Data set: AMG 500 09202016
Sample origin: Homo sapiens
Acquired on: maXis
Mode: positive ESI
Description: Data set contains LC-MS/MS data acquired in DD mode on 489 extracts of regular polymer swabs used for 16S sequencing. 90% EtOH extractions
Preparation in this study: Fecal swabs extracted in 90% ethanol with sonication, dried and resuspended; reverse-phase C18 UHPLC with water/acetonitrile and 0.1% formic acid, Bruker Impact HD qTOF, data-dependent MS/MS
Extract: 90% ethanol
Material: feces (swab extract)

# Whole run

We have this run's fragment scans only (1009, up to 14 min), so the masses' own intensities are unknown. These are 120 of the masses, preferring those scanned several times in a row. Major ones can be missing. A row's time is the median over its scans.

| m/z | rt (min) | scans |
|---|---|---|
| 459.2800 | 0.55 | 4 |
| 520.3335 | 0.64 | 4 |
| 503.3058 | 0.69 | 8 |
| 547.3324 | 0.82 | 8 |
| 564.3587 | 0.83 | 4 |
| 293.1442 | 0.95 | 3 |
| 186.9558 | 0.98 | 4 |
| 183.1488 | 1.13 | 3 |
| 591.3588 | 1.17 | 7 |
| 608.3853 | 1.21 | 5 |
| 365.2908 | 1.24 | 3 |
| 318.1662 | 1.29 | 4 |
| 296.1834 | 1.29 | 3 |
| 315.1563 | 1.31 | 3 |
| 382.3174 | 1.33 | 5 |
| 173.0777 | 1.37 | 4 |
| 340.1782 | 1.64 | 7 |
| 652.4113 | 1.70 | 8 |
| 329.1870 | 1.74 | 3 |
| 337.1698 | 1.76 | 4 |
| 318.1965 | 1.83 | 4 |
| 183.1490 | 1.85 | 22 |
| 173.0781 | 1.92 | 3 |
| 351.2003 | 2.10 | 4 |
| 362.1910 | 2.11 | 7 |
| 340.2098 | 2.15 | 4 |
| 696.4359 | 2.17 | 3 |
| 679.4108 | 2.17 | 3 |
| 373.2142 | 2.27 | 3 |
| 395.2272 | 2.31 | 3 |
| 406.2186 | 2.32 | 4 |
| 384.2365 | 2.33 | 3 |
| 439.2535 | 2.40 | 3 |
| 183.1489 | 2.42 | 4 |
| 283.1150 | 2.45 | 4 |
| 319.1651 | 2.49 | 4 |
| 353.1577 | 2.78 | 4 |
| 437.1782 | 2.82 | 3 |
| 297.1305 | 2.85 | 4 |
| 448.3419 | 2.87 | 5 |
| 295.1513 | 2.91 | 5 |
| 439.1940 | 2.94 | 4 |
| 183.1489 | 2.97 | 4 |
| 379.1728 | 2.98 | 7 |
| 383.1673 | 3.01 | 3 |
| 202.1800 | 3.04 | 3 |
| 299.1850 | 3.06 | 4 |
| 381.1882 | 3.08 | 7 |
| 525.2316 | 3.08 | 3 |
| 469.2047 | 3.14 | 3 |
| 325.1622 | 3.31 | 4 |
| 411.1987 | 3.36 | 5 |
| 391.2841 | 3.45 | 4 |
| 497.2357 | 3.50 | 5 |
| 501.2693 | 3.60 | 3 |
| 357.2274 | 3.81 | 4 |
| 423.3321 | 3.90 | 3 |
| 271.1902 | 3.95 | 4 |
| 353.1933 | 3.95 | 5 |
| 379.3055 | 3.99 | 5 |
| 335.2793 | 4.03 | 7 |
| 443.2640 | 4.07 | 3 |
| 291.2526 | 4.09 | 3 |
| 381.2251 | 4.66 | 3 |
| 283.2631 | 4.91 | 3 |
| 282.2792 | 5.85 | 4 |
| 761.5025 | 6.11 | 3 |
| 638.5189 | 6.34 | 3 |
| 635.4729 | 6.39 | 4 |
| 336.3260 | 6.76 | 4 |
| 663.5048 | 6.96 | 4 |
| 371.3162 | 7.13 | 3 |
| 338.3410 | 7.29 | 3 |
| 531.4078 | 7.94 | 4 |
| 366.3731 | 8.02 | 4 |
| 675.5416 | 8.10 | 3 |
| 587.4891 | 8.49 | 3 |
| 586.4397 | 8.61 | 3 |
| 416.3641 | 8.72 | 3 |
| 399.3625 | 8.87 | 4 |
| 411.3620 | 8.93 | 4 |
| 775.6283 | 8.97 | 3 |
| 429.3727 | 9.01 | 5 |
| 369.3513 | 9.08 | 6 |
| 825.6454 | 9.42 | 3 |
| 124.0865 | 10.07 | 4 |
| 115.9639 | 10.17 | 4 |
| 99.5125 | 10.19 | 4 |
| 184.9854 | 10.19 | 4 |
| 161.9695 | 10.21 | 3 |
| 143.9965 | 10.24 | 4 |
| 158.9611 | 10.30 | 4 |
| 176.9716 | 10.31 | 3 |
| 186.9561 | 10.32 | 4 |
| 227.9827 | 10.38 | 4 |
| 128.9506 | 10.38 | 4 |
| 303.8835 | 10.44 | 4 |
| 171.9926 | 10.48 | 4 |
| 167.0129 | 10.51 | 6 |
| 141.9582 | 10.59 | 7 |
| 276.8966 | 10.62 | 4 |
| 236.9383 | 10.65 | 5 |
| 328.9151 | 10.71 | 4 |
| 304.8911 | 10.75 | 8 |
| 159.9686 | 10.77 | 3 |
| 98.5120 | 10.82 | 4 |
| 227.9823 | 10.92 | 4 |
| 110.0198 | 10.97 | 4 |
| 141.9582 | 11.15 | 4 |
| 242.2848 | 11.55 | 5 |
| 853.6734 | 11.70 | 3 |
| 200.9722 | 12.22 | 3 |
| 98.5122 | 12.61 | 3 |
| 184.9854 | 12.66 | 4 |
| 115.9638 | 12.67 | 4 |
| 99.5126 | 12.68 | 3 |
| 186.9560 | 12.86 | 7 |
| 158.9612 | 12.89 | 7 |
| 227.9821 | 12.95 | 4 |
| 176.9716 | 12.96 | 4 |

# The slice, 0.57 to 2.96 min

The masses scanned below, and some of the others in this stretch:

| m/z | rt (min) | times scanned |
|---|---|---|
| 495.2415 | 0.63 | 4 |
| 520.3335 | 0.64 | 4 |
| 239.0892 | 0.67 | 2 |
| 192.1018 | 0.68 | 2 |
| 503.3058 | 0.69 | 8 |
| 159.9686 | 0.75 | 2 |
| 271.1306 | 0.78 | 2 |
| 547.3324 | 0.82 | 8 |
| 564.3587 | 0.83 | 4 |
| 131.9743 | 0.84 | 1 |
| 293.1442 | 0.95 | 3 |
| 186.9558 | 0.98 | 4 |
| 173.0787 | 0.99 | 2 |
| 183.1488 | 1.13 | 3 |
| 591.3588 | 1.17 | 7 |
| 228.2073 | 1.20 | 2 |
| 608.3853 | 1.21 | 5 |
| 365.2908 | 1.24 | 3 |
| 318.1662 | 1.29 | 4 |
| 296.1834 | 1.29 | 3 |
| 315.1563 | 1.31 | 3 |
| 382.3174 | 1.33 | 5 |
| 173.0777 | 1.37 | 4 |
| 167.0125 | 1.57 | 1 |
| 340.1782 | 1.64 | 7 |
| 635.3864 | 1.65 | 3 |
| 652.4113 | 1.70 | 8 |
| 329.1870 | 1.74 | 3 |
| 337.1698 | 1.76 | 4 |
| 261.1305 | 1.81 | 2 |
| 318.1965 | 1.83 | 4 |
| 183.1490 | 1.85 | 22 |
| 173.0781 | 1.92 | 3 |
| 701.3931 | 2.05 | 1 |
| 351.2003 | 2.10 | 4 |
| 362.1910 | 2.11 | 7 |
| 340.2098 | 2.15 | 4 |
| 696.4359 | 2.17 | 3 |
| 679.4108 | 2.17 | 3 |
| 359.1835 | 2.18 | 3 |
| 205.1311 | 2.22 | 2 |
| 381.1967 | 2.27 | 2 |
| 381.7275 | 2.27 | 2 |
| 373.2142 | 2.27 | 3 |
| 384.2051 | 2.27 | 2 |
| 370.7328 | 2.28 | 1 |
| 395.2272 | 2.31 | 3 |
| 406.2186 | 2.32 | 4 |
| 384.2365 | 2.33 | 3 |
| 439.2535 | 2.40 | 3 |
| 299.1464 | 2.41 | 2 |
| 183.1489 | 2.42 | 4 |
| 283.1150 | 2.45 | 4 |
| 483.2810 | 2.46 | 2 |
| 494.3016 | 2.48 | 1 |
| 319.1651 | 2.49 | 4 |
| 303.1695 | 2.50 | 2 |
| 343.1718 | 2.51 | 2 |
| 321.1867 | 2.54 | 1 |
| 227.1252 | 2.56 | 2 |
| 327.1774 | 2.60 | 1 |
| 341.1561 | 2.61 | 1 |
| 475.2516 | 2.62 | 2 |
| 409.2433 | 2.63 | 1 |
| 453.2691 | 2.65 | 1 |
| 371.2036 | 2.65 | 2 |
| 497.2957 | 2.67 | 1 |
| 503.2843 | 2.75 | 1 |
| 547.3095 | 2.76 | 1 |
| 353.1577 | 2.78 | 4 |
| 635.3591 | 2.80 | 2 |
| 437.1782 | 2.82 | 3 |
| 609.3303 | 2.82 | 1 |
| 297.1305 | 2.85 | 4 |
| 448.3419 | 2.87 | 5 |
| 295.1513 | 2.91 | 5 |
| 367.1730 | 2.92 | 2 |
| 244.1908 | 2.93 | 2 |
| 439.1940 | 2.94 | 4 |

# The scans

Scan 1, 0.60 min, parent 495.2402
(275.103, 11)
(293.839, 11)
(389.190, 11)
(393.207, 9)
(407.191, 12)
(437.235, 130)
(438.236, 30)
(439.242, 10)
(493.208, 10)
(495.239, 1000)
Tentative composition C20H40NaO12+.

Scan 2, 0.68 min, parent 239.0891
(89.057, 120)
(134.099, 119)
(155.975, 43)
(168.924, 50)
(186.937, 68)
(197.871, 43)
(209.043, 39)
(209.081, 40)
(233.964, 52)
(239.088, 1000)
No confident formula. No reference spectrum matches.

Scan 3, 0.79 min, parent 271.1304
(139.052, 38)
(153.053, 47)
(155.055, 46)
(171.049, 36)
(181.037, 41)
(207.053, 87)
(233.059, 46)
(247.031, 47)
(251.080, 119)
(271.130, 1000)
No confident formula. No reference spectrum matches.

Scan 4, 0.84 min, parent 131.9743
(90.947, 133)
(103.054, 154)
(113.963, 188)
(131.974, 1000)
Precursor loses H2O to 113.963. Tentative composition C3H2NO3S+. May be an in-source fragment.

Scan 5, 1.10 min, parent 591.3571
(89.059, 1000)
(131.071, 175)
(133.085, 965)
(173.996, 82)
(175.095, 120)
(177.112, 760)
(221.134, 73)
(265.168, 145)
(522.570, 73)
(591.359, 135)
[M+H]+ of C26H54O14, probably HO-PEG13-OH, OCCOCCOCCOCCOCCOCCOCCOCCOCCOCCOCCOCCOCCO. This scan alone may not settle the call.
Possible structures for C26H54O14 [M+H]+ (probability):
- HO-PEG13-OH, OCCOCCOCCOCCOCCOCCOCCOCCOCCOCCOCCOCCOCCO, p=0.79
- not listed, p=0.21

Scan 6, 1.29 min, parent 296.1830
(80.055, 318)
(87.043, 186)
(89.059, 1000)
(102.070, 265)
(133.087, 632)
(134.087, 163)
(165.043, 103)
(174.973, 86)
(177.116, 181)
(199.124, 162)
By mass alone: 89.059 C4H9O2+. No confident formula. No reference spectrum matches.

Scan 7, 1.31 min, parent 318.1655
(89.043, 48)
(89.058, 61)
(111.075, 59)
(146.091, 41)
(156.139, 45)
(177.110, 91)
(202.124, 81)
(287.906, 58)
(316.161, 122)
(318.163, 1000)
By mass alone: 146.091 C5H12N3O2+. No confident formula. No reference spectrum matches.

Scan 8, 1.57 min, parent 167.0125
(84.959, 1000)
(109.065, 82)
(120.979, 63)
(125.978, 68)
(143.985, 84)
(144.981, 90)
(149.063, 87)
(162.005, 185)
Likely inorganic or metal-containing ion.

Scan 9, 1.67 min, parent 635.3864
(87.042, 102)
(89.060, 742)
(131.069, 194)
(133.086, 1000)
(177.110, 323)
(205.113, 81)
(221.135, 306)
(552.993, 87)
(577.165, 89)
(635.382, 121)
[M+H]+ of C28H58O15, probably HO-PEG14-OH, OCCOCCOCCOCCOCCOCCOCCOCCOCCOCCOCCOCCOCCOCCO. Class: Organooxygen compounds. This scan alone may not settle the call.
Possible structures for C28H58O15 [M+H]+ (probability):
- HO-PEG14-OH, OCCOCCOCCOCCOCCOCCOCCOCCOCCOCCOCCOCCOCCOCCO, p=0.77
- not listed, p=0.23

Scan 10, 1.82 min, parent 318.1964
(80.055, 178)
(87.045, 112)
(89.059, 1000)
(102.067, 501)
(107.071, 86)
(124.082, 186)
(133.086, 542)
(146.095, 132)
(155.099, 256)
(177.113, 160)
By mass alone: 89.059 C4H9O2+. No confident formula. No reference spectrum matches.

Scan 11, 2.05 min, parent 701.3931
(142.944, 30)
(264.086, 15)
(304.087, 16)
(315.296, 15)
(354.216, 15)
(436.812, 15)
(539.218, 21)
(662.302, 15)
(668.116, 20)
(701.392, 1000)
Tentative composition C30H62NaO16+. Another ion of the same compound would help confirm this.

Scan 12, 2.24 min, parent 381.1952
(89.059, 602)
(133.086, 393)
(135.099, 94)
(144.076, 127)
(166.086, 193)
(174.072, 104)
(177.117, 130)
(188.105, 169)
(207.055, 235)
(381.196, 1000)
By mass alone: 166.086 C9H12NO2+, 144.076 C5H10N3O2+, 133.086 C6H13O3+, 89.059 C4H9O2+. No confident formula. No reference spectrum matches.

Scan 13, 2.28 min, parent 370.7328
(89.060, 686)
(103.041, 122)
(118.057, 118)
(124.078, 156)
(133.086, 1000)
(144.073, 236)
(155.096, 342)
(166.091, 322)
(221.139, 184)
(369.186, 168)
By mass alone: 133.086 C6H13O3+, 89.060 C4H9O2+. No confident formula. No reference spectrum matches.

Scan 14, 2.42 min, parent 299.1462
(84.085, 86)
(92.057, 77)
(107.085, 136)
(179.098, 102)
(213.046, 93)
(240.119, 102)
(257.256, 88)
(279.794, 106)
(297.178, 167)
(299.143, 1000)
By mass alone: 107.085 C8H11+. No confident formula. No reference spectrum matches.

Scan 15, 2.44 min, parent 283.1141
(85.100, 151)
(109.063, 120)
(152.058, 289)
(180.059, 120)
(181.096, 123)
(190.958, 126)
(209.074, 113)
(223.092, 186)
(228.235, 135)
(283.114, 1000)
Precursor loses C2H4O2 to 223.092. Tentative composition C12H20NaO6+. This scan alone may not settle the call.

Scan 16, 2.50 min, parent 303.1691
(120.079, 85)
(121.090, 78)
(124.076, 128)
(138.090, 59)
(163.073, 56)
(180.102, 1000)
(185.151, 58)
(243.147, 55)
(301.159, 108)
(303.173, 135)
Likely formula C17H22N2O3 ([M+H]+, ion C17H23N2O3+). This scan alone may not settle the call.

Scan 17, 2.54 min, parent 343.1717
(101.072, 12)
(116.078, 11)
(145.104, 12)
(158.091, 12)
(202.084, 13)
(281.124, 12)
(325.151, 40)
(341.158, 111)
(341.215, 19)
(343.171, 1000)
No confident formula. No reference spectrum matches.

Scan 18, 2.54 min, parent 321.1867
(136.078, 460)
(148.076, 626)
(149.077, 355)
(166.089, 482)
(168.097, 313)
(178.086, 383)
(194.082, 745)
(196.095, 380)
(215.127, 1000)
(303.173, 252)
No confident formula. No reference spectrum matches.

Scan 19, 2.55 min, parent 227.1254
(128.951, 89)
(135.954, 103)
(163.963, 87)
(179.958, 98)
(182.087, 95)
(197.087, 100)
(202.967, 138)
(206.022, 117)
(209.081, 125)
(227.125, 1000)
Tentative composition C10H20NaO4+. This scan alone may not settle the call.

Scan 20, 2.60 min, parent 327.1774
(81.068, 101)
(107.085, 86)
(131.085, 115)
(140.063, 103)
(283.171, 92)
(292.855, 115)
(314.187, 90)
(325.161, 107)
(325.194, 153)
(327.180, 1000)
By mass alone: 131.085 C10H11+, 107.085 C8H11+. No confident formula. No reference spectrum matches.

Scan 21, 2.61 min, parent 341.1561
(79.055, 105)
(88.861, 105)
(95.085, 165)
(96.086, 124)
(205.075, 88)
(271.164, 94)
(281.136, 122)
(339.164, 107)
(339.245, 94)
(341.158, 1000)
Tentative composition C15H26NaO7+. The call may need more than this one scan.

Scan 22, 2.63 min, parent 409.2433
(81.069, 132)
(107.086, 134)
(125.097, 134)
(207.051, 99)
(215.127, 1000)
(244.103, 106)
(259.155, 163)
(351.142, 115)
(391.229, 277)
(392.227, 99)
Likely formula C19H36O9 ([M+H]+, ion C19H37O9+). This scan alone may not settle the call.
Possible structures for C19H36O9 [M+H]+ (probability):
- O=C(O)CCCCCCCC(=O)OCCOCCOCCOCCOCCO (in silico), p=0.16
- not listed, p=0.84

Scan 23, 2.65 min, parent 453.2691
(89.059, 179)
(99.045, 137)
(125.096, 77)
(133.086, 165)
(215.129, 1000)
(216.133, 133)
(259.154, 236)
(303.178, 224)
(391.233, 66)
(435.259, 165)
Likely formula C21H40O10 ([M+H]+, ion C21H41O10+).

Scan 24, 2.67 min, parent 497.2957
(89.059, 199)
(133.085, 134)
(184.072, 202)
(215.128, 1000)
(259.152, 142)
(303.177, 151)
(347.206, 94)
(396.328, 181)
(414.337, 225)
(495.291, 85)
Likely formula C23H44O11 ([M+H]+, ion C23H45O11+). This scan alone may not settle the call.

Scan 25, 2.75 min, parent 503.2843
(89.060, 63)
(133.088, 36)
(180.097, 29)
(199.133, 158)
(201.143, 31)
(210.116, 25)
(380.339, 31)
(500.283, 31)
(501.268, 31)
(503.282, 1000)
By mass alone: 89.060 C4H9O2+. No confident formula. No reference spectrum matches.

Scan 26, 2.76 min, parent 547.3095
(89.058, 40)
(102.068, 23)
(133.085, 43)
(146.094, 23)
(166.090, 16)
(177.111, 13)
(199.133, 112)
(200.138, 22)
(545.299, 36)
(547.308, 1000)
No confident formula. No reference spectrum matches.

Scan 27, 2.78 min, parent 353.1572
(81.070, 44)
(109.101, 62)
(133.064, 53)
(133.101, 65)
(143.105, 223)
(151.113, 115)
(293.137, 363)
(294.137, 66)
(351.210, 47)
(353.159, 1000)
By mass alone: 133.101 C10H13+, 109.101 C8H13+, 81.070 C6H9+. No confident formula. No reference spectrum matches.

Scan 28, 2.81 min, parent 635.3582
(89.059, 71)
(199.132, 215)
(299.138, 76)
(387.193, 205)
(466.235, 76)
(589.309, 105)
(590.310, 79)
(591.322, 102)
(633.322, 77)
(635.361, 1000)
By mass alone: 89.059 C4H9O2+. No confident formula. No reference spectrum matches.

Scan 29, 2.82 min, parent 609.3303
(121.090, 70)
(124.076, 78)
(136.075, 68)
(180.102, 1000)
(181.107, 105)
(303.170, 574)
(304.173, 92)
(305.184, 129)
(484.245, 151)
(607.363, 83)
Likely formula C33H44N4O7 ([M+H]+, ion C33H45N4O7+). Class: Tetrapyrroles and derivatives.

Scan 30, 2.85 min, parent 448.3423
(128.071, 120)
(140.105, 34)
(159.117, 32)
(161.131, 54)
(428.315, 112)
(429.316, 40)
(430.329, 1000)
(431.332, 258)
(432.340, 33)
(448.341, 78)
Ion formula C27H46NO4+; adduct and structure open. Class: Steroids and steroid derivatives.

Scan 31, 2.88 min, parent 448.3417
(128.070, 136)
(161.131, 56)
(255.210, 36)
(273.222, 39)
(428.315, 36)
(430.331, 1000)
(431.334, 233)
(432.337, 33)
Ion formula C27H46NO4+; adduct and structure open. Class: Steroids and steroid derivatives.

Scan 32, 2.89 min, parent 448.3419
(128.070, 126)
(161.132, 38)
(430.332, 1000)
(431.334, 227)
Ion formula C27H46NO4+; adduct and structure open. Class: Steroids and steroid derivatives.

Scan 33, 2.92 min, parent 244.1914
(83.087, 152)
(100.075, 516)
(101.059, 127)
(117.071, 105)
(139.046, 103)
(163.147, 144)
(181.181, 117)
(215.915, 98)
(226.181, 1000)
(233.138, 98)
Precursor loses H2O to 226.181. Tentative composition C13H26NO3+.

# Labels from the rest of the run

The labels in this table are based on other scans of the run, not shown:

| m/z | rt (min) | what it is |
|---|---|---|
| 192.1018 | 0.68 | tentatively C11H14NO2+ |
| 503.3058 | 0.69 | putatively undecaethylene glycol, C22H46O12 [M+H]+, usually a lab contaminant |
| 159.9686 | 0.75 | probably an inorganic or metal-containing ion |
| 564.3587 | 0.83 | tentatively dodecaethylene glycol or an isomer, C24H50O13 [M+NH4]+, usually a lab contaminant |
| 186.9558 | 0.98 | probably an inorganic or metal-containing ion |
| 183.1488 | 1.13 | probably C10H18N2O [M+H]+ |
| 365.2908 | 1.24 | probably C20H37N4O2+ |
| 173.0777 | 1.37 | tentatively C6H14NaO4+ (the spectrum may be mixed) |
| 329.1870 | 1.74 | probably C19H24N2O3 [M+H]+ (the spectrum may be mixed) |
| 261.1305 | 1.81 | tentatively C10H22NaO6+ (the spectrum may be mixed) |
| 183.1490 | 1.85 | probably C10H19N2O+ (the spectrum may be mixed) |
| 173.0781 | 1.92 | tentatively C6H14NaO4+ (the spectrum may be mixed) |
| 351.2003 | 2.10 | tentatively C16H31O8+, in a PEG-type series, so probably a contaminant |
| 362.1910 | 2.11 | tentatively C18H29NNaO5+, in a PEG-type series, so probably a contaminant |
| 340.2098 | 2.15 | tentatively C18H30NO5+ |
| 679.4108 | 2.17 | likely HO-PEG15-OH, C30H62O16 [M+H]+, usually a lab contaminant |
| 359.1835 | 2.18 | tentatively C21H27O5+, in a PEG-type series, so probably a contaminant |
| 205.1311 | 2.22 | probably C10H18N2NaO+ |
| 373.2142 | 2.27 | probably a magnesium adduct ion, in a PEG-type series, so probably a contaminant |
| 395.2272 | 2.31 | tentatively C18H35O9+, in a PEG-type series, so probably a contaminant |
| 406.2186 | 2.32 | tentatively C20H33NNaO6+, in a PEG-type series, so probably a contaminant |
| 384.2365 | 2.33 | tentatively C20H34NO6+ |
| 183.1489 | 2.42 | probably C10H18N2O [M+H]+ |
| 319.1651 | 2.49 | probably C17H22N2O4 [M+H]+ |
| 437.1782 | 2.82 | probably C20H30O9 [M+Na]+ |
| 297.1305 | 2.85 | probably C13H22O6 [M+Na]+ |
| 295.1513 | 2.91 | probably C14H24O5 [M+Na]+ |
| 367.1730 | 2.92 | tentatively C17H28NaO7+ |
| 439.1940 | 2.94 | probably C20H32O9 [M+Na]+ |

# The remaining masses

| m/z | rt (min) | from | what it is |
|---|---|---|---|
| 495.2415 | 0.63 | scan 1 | tentatively C20H40NaO12+ |
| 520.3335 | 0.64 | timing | probably [M+NH4]+ of the molecule that gives 503.3058 (putatively undecaethylene glycol), usually a lab contaminant |
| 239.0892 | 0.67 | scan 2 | no label |
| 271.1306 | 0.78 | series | probably an ethoxylated polymer, one of a series 44.026 Da apart in neutral mass |
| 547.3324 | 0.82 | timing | probably [M+H]+ of the molecule that gives 564.3587 (tentatively dodecaethylene glycol or an isomer), usually a lab contaminant |
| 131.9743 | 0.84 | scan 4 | tentatively C3H2NO3S+ |
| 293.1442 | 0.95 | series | probably an ethoxylated polymer, one of a series 44.026 Da apart in neutral mass |
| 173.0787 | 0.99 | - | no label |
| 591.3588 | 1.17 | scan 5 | likely HO-PEG13-OH, C26H54O14 [M+H]+, usually a lab contaminant |
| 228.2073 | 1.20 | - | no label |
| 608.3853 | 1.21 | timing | probably [M+NH4]+ of the molecule that gives 591.3588 (likely HO-PEG13-OH), usually a lab contaminant |
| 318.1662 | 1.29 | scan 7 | no label |
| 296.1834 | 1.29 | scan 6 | no label |
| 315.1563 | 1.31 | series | probably an ethoxylated polymer, one of a series 44.026 Da apart in neutral mass |
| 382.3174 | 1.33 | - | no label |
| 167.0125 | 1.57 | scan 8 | probably an inorganic or metal-containing ion |
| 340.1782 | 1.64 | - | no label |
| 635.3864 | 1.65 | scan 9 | likely HO-PEG14-OH, C28H58O15 [M+H]+, usually a lab contaminant |
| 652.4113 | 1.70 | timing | probably [M+NH4]+ of the molecule that gives 635.3864 (likely HO-PEG14-OH), usually a lab contaminant |
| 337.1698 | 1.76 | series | probably an ethoxylated polymer, one of a series 44.026 Da apart in neutral mass |
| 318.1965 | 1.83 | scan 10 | no label |
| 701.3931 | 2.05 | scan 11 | tentatively C30H62NaO16+ |
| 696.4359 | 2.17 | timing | probably [M+NH4]+ of the molecule that gives 679.4108 (likely HO-PEG15-OH), usually a lab contaminant |
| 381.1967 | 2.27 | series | probably an ethoxylated polymer, one of a series 44.026 Da apart in neutral mass |
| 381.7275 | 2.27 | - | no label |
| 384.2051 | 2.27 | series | probably an ethoxylated polymer, one of a series 44.026 Da apart in neutral mass |
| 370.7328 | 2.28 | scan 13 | no label |
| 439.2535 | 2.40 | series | probably an ethoxylated polymer, one of a series 44.026 Da apart in neutral mass |
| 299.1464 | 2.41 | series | probably an ethoxylated polymer, one of a series 44.026 Da apart in neutral mass |
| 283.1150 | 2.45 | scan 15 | tentatively C12H20NaO6+ |
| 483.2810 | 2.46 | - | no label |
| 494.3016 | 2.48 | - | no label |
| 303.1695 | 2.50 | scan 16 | probably C17H22N2O3 [M+H]+ |
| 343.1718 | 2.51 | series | probably an ethoxylated polymer, one of a series 44.026 Da apart in neutral mass |
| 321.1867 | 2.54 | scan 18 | no label |
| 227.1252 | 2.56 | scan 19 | tentatively C10H20NaO4+ |
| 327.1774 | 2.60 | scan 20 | no label |
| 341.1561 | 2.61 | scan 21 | tentatively C15H26NaO7+ |
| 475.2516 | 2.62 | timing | probably [M+Na]+ of the molecule that gives 453.2691 (C21H40O10) |
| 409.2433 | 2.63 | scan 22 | probably C19H36O9 [M+H]+ |
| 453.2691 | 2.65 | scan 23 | probably C21H40O10 [M+H]+ |
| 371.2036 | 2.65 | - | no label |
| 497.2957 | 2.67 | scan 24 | probably C23H44O11 [M+H]+ |
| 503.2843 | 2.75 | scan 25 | no label |
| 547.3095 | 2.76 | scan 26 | no label |
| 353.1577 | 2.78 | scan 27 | no label |
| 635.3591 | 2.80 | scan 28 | no label |
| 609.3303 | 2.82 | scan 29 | probably C33H44N4O7 [M+H]+ |
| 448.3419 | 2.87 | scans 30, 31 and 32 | C27H46NO4+ |
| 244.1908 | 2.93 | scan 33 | tentatively C13H26NO3+ |

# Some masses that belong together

- At 0.69 min, 2 masses probably come from one molecule, putatively undecaethylene glycol (C22H46O12), usually a lab contaminant: 503.3058 [M+H]+ and 520.3335 [M+NH4]+.
- At 0.83 min, 2 masses probably come from one molecule, tentatively dodecaethylene glycol or an isomer (C24H50O13), usually a lab contaminant: 564.3587 [M+NH4]+ and 547.3324 [M+H]+.
- At 1.17 min, 2 masses probably come from one molecule, likely HO-PEG13-OH (C26H54O14), usually a lab contaminant: 591.3588 [M+H]+ and 608.3853 [M+NH4]+.
- At 1.65 min, 2 masses probably come from one molecule, likely HO-PEG14-OH (C28H58O15), usually a lab contaminant: 635.3864 [M+H]+ and 652.4113 [M+NH4]+.
- At 2.17 min, 2 masses probably come from one molecule, likely HO-PEG15-OH (C30H62O16), usually a lab contaminant: 679.4108 [M+H]+ and 696.4359 [M+NH4]+.
- At 2.65 min, 2 masses probably come from one molecule, C21H40O10: 453.2691 [M+H]+ and 475.2516 [M+Na]+.